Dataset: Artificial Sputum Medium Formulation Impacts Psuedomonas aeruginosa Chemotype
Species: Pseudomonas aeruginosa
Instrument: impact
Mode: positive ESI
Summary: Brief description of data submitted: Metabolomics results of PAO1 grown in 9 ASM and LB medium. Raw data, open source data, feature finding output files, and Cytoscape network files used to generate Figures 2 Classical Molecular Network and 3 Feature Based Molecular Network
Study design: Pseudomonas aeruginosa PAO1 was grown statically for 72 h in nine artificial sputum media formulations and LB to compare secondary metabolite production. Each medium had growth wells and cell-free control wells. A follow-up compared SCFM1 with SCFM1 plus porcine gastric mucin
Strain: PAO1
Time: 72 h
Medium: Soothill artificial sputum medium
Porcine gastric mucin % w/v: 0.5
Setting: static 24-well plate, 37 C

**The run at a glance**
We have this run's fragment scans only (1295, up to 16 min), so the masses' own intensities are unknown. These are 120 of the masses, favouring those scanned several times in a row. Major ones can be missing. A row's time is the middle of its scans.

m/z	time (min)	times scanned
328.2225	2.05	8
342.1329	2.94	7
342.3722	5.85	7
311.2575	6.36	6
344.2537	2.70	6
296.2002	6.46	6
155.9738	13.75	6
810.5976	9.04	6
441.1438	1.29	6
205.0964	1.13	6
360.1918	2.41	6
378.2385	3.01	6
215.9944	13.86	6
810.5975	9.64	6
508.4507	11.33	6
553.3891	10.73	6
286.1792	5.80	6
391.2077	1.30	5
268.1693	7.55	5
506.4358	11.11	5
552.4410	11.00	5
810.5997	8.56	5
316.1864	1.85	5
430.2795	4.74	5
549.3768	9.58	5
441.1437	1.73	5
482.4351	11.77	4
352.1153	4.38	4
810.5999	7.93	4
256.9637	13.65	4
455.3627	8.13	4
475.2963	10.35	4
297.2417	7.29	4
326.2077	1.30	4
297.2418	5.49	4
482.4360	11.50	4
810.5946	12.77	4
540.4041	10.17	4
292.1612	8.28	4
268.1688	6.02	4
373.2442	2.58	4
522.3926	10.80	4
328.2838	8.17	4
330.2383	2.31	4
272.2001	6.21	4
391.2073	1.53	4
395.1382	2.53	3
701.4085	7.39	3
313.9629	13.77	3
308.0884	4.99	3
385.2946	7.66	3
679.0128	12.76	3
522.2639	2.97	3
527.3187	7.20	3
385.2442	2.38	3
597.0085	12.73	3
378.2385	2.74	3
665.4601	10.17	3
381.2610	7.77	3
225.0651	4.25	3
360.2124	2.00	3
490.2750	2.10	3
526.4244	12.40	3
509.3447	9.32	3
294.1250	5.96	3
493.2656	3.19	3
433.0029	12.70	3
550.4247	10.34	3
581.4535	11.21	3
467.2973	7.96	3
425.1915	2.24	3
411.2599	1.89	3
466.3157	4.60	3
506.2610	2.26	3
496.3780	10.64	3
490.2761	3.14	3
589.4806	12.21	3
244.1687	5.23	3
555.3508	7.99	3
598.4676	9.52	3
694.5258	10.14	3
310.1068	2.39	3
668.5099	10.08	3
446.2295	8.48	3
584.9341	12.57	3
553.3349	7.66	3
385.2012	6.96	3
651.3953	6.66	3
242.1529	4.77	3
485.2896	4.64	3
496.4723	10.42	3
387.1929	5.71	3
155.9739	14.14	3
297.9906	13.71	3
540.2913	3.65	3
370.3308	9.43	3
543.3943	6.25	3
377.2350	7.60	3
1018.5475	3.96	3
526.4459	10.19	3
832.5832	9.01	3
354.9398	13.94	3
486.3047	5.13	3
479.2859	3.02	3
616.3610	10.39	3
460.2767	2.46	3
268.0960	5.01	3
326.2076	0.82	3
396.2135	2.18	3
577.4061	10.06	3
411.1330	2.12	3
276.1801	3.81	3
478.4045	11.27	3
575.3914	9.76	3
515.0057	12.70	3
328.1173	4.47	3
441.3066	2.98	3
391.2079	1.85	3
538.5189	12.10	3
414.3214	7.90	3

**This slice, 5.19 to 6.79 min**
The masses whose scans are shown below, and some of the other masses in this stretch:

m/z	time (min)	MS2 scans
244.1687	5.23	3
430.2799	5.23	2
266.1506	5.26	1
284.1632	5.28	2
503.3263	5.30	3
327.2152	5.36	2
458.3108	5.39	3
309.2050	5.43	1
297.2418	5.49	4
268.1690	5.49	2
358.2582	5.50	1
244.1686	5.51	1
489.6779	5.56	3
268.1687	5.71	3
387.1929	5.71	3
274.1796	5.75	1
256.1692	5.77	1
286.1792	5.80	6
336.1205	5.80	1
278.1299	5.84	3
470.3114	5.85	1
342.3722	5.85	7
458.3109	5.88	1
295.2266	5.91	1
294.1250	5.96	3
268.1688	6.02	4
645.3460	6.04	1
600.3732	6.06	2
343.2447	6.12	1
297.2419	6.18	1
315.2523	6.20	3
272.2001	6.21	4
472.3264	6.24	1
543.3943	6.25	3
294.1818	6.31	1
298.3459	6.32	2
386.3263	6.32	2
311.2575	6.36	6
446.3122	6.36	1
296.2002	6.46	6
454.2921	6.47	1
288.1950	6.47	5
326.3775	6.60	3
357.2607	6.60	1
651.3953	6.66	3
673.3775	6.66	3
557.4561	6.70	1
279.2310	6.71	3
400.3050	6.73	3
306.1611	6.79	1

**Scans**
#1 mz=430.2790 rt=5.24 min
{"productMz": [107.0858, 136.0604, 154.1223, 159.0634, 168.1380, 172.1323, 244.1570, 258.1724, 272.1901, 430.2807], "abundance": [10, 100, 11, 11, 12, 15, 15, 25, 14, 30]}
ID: Tentative composition C23H36N5O3+. A better scan would help confirm this.
Assigned peaks: 430.2807 C23H36N5O3+ precursor; 244.1570 C15H20N2O+•; 172.1323 C9H18NO2+; 168.1380 C10H18NO+; 154.1223 C9H16NO+; 136.0604 C5H6N5+; 107.0858 C8H11+

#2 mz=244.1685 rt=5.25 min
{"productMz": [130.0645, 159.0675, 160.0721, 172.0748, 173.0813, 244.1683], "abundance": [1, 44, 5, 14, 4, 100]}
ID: [M+H]+ of C16H21NO: HHQ, CCCCCCCc1cc(=O)c2ccccc2[nH]1.
Chance of each structure for C16H21NO [M+H]+: 1.00 HHQ, CCCCCCCc1cc(=O)c2ccccc2[nH]1; 0.00 other
Assigned peaks: 244.1683 C16H22NO+ precursor; 172.0748 C11H10NO+ from *CCc1cc(=O)c2ccccc2[nH]1; 159.0675 C10H9NO+•

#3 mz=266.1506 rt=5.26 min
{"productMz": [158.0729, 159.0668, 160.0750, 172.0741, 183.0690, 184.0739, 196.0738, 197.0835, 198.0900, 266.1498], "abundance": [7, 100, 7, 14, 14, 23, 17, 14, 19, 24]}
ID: Comes out with scan 2, and the two masses fit one molecule, C16H21NO, as [M+H]+ there and [M+Na]+ here. [M+Na]+ of C16H21NO: HHQ, CCCCCCCc1cc(=O)c2ccccc2[nH]1. Likely class: Quinolines and derivatives. This ion alone may not settle the call.
Assigned peaks: 266.1498 C16H21NNaO+ precursor; 196.0738 C11H11NNaO+ (C5H10 lost); 160.0750 C10H10NO+ from *Cc1cc(=O)c2ccccc2[nH]1; 159.0668 C10H9NO+•

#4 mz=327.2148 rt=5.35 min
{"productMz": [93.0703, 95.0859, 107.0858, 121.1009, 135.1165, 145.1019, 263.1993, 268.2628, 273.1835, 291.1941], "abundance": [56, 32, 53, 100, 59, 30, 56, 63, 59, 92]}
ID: C18H31O5+; most likely C18H30O5 as [M+H]+. No structure assigned. A better scan would help confirm this.
Assigned peaks: 291.1941 C18H27O3+ (2 H2O lost); 273.1835 C18H25O2+ (3 H2O lost); 263.1993 C17H27O2+ (CH2O2 + H2O lost); 135.1165 C10H15+ (C8H16O5 lost); 121.1009 C9H13+; 107.0858 C8H11+; 95.0859 C7H11+; 93.0703 C7H9+

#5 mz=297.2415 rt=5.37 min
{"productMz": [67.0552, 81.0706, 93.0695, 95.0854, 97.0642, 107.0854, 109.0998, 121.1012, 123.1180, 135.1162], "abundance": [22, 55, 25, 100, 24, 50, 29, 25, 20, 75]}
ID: Tentatively the lipid FA 18:2;O (C18H32O3, [M+H]+).
Assigned peaks: 135.1162 C10H15+ (C8H18O3 lost); 121.1012 C9H13+ (C9H20O3 lost); 109.0998 C8H13+ (C10H20O3 lost); 107.0854 C8H11+ (C10H22O3 lost); 97.0642 C6H9O+; 95.0854 C7H11+; 93.0695 C7H9+; 81.0706 C6H9+

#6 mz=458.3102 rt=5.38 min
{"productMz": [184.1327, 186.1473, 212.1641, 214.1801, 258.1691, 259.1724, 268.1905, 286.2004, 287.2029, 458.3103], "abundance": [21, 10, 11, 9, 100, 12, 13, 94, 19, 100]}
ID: Candidate ion formulas, none certain: C24H44NO7+ 0.59. Under C24H44NO7+: assigned ions: 286.2004 C15H28NO4+, 268.1905 C15H26NO3+, 258.1691 C13H24NO4+, 214.1801 C12H24NO2+, 212.1641 C12H22NO2+, 186.1473 C10H20NO2+, 184.1327 C10H18NO2+. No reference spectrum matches.

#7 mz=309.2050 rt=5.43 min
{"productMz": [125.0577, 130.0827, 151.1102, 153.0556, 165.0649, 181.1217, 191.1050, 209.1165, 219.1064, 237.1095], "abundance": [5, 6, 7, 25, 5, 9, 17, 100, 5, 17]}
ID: Tentative composition C18H29O4+.
Assigned peaks: 209.1165 C12H17O3+ (C6H12O lost); 191.1050 C12H15O2+ (C6H14O2 lost); 181.1217 C11H17O2+ (C7H12O2 lost)

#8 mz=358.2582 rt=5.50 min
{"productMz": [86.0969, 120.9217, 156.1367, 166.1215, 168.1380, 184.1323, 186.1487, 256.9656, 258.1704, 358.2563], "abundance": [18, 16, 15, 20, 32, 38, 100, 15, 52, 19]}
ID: Tentative composition C19H36NO5+. The call may need more than this one scan.
Assigned peaks: 358.2563 C19H36NO5+ precursor; 258.1704 C13H24NO4+ (C6H12O lost); 186.1487 C10H20NO2+ (C9H16O3 lost); 184.1323 C10H18NO2+ (C9H18O3 lost); 168.1380 C10H18NO+ (C9H18O4 lost); 166.1215 C10H16NO+ (C9H20O4 lost); 86.0969 C5H12N+

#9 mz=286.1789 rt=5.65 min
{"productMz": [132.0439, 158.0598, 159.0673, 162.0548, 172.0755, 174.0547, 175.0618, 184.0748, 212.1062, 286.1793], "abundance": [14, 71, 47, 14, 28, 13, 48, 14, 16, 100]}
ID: Tentatively 1-hydroxy-2-(non-1-en-1-yl)quinolin-4-one, CCCCCCCC=Cc1cc(=O)c2ccccc2n1O (C18H23NO2, [M+H]+). Likely class: Quinolines and derivatives.
Chance of each structure for C18H23NO2 [M+H]+: 0.57 1-hydroxy-2-(non-1-en-1-yl)quinolin-4-one, CCCCCCCC=Cc1cc(=O)c2ccccc2n1O; 0.17 CCCCCC=CCc1c(C)c(O)c2ccccc2[n+]1[O-]; 0.26 other
Assigned peaks: 286.1793 C18H24NO2+ precursor; 212.1062 C14H14NO+ (C4H10O lost); 184.0748 C12H10NO+ (C6H14O lost); 175.0618 C10H9NO2+•; 174.0547 C10H8NO2+ (C8H16 lost); 172.0755 C11H10NO+ (C7H14O lost); 162.0548 C9H8NO2+ (C9H16 lost); 159.0673 C10H9NO+•; 158.0598 C10H8NO+ (C8H16O lost); 132.0439 C8H6NO+ (C10H18O lost)

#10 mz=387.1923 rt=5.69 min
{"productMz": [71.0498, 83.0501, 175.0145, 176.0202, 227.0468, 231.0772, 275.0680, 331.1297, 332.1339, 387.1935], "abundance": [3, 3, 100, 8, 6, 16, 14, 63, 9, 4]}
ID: Tentative composition C19H32O6P+.
Chance of each structure for C19H31O6P [M+H]+: 0.18 CC(C)(C)c1ccc(OP2(=O)OCC(CO)(CO)CO2)c(C(C)(C)C)c1 (in silico); 0.82 other
Assigned peaks: 387.1935 C19H32O6P+ precursor; 331.1297 C15H24O6P+ (C4H8 lost); 275.0680 C11H16O6P+ (C8H16 lost); 231.0772 C10H16O4P+ (C9H16O2 lost); 227.0468 C10H12O4P+ (C9H20O2 lost); 175.0145 C6H8O4P+

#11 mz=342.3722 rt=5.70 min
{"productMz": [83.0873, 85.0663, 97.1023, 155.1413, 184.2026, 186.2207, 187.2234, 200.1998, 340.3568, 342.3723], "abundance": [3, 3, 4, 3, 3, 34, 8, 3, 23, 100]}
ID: Tentative composition C22H48NO+. A better scan would help confirm this.

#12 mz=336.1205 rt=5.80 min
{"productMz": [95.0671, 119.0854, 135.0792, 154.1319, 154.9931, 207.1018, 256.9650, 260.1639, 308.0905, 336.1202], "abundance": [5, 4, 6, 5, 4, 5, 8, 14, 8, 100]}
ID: Tentative composition C18H19NNaO4+. A better scan would help confirm this.

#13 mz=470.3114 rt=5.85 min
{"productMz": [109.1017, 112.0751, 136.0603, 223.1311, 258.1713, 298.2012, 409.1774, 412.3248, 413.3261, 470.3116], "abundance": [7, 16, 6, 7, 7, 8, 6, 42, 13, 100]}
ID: Small ions: 109.1017 C8H13+. Formula: undetermined. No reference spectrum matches.

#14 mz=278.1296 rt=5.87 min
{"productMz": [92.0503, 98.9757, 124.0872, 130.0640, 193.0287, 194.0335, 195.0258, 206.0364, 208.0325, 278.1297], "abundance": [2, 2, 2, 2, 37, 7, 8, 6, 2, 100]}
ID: C16H21ClNO+; most likely C16H20ClNO as [M+H]+. No structure assigned.
Assigned peaks: 278.1297 C16H21ClNO+ precursor; 206.0364 C11H9ClNO+ (C5H12 lost); 193.0287 C10H8ClNO+•; 130.0640 C9H8N+ (C7H13ClO lost); 92.0503 C6H6N+ (C10H15ClO lost)

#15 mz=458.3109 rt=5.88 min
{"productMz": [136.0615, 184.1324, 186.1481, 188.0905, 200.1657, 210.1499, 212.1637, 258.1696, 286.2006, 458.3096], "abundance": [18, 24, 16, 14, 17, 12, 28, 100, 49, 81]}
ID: Formula: undetermined. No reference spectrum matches.

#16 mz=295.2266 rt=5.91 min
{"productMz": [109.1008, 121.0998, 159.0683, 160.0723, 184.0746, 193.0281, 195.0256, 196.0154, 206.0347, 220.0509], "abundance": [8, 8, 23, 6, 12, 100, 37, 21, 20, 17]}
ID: Tentative composition C18H31O3+. A better scan would help confirm this. Much of the strong signal is not assigned to this ion.

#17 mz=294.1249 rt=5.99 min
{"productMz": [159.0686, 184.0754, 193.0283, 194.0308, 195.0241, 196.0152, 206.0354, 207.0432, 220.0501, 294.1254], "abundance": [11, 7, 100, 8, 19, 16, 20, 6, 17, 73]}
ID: Probably not a sample metabolite as such: calcium adduct ion, CaC12H27O3Cl+.

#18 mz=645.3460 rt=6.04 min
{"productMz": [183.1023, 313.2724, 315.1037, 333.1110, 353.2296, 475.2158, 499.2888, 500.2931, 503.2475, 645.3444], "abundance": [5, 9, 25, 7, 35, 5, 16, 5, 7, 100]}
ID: C30H54NaO13+; most likely C30H54O13 as [M+Na]+. No structure assigned.
Chance of each structure for C30H54O13 [M+Na]+: 0.33 CCCCCCCC(CC(=O)OC(CCCCC)CC(=O)O)OC1OC(C)C(O)C(O)C1OC1OC(C)C(O)C(O)C1O; 0.03 CCCCCCC(CC(=O)O)OC(=O)CC(CCCCCC)OC1OC(C)C(O)C(O)C1OC1OC(C)C(O)C(O)C1O; 0.64 other
Assigned peaks: 645.3444 C30H54NaO13+ precursor; 315.1037 C12H20NaO8+; 313.2724 C19H37O3+

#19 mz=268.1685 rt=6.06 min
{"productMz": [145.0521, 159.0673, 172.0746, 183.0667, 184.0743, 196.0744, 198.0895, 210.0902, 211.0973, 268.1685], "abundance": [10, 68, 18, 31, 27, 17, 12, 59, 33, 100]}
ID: Candidate ion formulas, none certain: C18H22NO+ 0.92. The first would be C18H21NO as [M+H]+. Under C18H22NO+: assigned product ions: 210.0902 C14H12NO+, 196.0744 C13H10NO+, 172.0746 C11H10NO+. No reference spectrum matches.

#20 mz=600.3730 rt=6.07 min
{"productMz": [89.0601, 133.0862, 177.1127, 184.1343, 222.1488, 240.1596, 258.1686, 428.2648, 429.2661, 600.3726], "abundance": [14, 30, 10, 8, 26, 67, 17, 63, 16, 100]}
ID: Small ions: 133.0862 C6H13O3+, 89.0601 C4H9O2+. Formula: undetermined. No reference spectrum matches.

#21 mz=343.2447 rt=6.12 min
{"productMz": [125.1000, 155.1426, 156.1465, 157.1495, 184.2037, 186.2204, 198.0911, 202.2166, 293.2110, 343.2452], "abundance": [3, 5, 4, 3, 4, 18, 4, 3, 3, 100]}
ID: Formula: undetermined. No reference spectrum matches.

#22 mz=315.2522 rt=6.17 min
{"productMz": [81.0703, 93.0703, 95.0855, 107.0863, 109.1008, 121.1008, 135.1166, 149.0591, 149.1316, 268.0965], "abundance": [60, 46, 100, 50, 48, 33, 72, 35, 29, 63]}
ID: C18H35O4+; most likely C18H34O4 as [M+H]+. No structure assigned.
Assigned peaks: 149.1316 C11H17+; 135.1166 C10H15+; 121.1008 C9H13+; 109.1008 C8H13+; 95.0855 C7H11+; 93.0703 C7H9+; 81.0703 C6H9+

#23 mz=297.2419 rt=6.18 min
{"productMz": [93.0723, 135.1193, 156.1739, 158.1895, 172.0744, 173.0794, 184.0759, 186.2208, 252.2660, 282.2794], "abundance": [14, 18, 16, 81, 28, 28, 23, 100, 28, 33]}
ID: Tentative composition C18H33O3+. Much of the strong signal is not assigned to this ion.

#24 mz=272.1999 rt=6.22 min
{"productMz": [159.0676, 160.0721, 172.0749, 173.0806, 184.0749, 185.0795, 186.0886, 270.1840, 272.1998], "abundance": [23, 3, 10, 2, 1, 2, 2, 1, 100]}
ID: [M+H]+ of C18H25NO; probably 2-Nonylquinolin-4(1h)-One, CCCCCCCCCc1cc(=O)c2ccccc2[nH]1 or a near isomer.
Chance of each structure for C18H25NO [M+H]+: 0.32 2-Nonylquinolin-4(1h)-One, CCCCCCCCCc1cc(=O)c2ccccc2[nH]1; 0.04 3-methyl-2-octyl-1H-quinolin-4-one, CCCCCCCCc1[nH]c2ccccc2c(=O)c1C; 0.64 other
Assigned peaks: 272.1998 C18H26NO+ precursor; 172.0749 C11H10NO+ (C7H16 lost); 159.0676 C10H9NO+•

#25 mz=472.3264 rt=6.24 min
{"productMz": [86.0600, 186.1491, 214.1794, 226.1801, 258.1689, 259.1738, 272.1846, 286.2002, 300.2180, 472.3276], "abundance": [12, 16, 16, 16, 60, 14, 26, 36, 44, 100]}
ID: Candidate ion formulas, none certain: C25H46NO7+ 0.59. Under C25H46NO7+: fragments: 300.2180 C16H30NO4+, 286.2002 C15H28NO4+, 272.1846 C14H26NO4+, 258.1689 C13H24NO4+, 226.1801 C13H24NO2+, 214.1794 C12H24NO2+, 186.1491 C10H20NO2+. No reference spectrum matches.

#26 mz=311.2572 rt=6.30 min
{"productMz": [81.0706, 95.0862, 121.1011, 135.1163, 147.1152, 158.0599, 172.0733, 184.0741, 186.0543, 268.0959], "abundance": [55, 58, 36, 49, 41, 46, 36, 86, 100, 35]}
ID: Small ions: 135.1163 C10H15+, 121.1011 C9H13+, 95.0862 C7H11+, 81.0706 C6H9+. Formula: undetermined. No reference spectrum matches.

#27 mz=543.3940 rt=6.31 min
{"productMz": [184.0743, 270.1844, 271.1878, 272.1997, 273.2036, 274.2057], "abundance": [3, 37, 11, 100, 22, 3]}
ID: Comes out with scan 24, and the two masses fit one molecule, C18H25NO, as [M+H]+ there and [2M+H]+ here. So this ion is probably C36H51N2O2+.
Assigned peaks: 272.1997 C18H26NO+; 270.1844 C18H24NO+

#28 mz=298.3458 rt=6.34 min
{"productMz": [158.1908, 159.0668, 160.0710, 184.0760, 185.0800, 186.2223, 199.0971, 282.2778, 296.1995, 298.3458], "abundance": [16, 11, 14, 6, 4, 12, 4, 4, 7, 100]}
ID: Small ions: 158.1908 C10H24N+. Formula: undetermined. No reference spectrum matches.

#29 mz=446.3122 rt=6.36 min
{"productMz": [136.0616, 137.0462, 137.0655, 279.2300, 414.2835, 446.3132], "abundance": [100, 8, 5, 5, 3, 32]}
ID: Tentative composition C24H40N5O3+.
Chance of each structure for C24H39N5O3 [M+H]+: 0.11 COC(=O)CCCCCCCCCCCCCCCCC(=O)Nc1ncnc2nc[nH]c12 (in silico); 0.89 other
Assigned peaks: 446.3132 C24H40N5O3+ precursor; 279.2300 C18H31O2+ (C6H9N5O lost); 137.0462 C5H5N4O+; 136.0616 C5H6N5+

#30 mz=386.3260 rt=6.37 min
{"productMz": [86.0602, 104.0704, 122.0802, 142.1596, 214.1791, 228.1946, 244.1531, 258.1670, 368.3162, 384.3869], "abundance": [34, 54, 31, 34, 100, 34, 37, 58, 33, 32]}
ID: Tentative composition C22H44NO4+.
Assigned peaks: 368.3162 C22H42NO3+ (H2O lost); 244.1531 C12H22NO4+ (C10H22 lost); 228.1946 C13H26NO2+ (C9H18O2 lost); 214.1791 C12H24NO2+ (C10H20O2 lost); 142.1596 C9H20N+; 122.0802 C4H12NO3+; 104.0704 C4H10NO2+; 86.0602 C4H8NO+

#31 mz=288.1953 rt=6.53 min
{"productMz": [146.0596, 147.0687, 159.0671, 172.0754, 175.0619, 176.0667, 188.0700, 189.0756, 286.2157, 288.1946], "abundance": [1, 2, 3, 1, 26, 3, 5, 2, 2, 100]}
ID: Composition C18H26NO2+; not identified further. A better scan would help confirm this.
Assigned peaks: 288.1946 C18H26NO2+ precursor; 188.0700 C11H10NO2+ (C7H16 lost); 175.0619 C10H9NO2+•; 172.0754 C11H10NO+ (C7H16O lost); 159.0671 C10H9NO+•; 146.0596 C9H8NO+ (C9H18O lost)

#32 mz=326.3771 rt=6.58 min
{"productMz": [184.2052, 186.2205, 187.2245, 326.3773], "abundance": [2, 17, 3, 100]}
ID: [M]+ of C22H48N; probably Didecyl-dimethylammonium, CCCCCCCCCC[N+](C)(C)CCCCCCCCCC or a near isomer.
Assigned peaks: 326.3773 C22H48N+ precursor; 186.2205 C12H28N+ (C10H20 lost); 184.2052 C12H26N+ (C10H22 lost)

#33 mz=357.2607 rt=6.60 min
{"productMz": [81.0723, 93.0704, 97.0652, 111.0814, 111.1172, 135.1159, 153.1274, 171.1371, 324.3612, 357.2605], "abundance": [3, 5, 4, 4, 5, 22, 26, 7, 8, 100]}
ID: Tentative composition C20H37O5+. A better scan would help confirm this.
Assigned peaks: 357.2605 C20H37O5+ precursor; 171.1371 C10H19O2+ (C10H18O3 lost); 153.1274 C10H17O+; 135.1159 C10H15+; 111.1172 C8H15+; 97.0652 C6H9O+; 93.0704 C7H9+

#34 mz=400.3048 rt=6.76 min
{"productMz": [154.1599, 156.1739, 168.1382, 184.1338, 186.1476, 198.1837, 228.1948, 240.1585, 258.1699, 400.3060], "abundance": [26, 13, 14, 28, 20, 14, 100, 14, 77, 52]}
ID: Level 4: C22H41NO5 | [M+H]+.
Assigned peaks: 400.3060 C22H42NO5+ precursor; 258.1699 C13H24NO4+ (C9H18O lost); 240.1585 C13H22NO3+ (C9H20O2 lost); 228.1948 C13H26NO2+ (C9H16O3 lost); 198.1837 C12H24NO+; 186.1476 C10H20NO2+; 184.1338 C10H18NO2+; 168.1382 C10H18NO+; 156.1739 C10H22N+

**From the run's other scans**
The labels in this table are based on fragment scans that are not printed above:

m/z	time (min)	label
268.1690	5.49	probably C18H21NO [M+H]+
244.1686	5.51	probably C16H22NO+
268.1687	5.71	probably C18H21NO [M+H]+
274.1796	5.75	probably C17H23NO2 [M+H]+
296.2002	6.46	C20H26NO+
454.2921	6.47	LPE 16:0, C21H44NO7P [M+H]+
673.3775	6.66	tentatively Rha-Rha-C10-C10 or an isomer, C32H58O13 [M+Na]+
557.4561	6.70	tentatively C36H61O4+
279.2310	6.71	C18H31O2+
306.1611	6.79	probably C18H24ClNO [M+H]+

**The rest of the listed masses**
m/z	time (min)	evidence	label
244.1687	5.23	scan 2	HHQ, C16H21NO [M+H]+
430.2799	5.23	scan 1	tentatively C23H36N5O3+
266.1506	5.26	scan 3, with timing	probably [M+Na]+ of the molecule that gives 244.1687 (HHQ)
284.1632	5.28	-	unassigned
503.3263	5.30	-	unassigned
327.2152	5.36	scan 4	probably C18H30O5 [M+H]+
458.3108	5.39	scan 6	unassigned
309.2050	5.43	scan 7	tentatively C18H29O4+
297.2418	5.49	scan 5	tentatively FA 18:2;O, C18H32O3 [M+H]+
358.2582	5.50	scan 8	tentatively C19H36NO5+
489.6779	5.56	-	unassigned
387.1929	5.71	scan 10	tentatively C19H32O6P+
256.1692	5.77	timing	probably [M+H-H2O]+ of the molecule that gives 274.1796 (C17H23NO2)
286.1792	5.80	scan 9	tentatively 1-hydroxy-2-(non-1-en-1-yl)quinolin-4-one, C18H23NO2 [M+H]+
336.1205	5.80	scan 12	tentatively C18H19NNaO4+
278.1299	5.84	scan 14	probably C16H20ClNO [M+H]+
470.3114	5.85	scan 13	unassigned
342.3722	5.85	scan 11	tentatively C22H48NO+
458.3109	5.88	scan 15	unassigned
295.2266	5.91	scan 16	tentatively C18H31O3+ (the spectrum may be mixed)
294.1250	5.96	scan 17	probably a calcium adduct ion
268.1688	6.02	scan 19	unassigned
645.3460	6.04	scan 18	probably C30H54O13 [M+Na]+
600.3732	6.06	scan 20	unassigned
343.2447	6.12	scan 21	unassigned
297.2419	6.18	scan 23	tentatively C18H33O3+ (the spectrum may be mixed)
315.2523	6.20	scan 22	probably C18H34O4 [M+H]+
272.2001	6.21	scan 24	likely 2-Nonylquinolin-4(1h)-One or an isomer, C18H25NO [M+H]+
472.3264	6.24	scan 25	unassigned
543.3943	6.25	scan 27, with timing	probably [2M+H]+ of the molecule that gives 272.2001 (likely 2-Nonylquinolin-4(1h)-One or an isomer)
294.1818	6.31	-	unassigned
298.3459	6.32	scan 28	unassigned
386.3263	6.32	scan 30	tentatively C22H44NO4+
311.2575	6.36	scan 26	unassigned
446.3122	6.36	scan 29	tentatively C24H40N5O3+
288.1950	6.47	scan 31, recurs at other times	probably C18H26NO2+ (perhaps background, or a peak's tail)
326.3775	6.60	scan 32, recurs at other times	likely Didecyl-dimethylammonium or an isomer, C22H48N [M]+, usually a lab contaminant (perhaps background, or a peak's tail)
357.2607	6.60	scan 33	tentatively C20H37O5+
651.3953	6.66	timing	probably [M+H]+ of the molecule that gives 673.3775 (tentatively Rha-Rha-C10-C10 or an isomer)
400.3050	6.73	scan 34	probably C22H41NO5 [M+H]+

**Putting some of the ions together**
- At 5.23 min, 2 masses probably come from one molecule, HHQ (C16H21NO): 244.1687 [M+H]+ and 266.1506 [M+Na]+.
- At 5.75 min, 2 masses probably come from one molecule, C17H23NO2: 274.1796 [M+H]+ and 256.1692 [M+H-H2O]+.
- At 6.21 min, 2 masses probably come from one molecule, likely 2-Nonylquinolin-4(1h)-One or an isomer (C18H25NO): 272.2001 [M+H]+ and 543.3943 [2M+H]+.
- At 6.66 min, 2 masses probably come from one molecule, tentatively Rha-Rha-C10-C10 or an isomer (C32H58O13): 673.3775 [M+Na]+ and 651.3953 [M+H]+.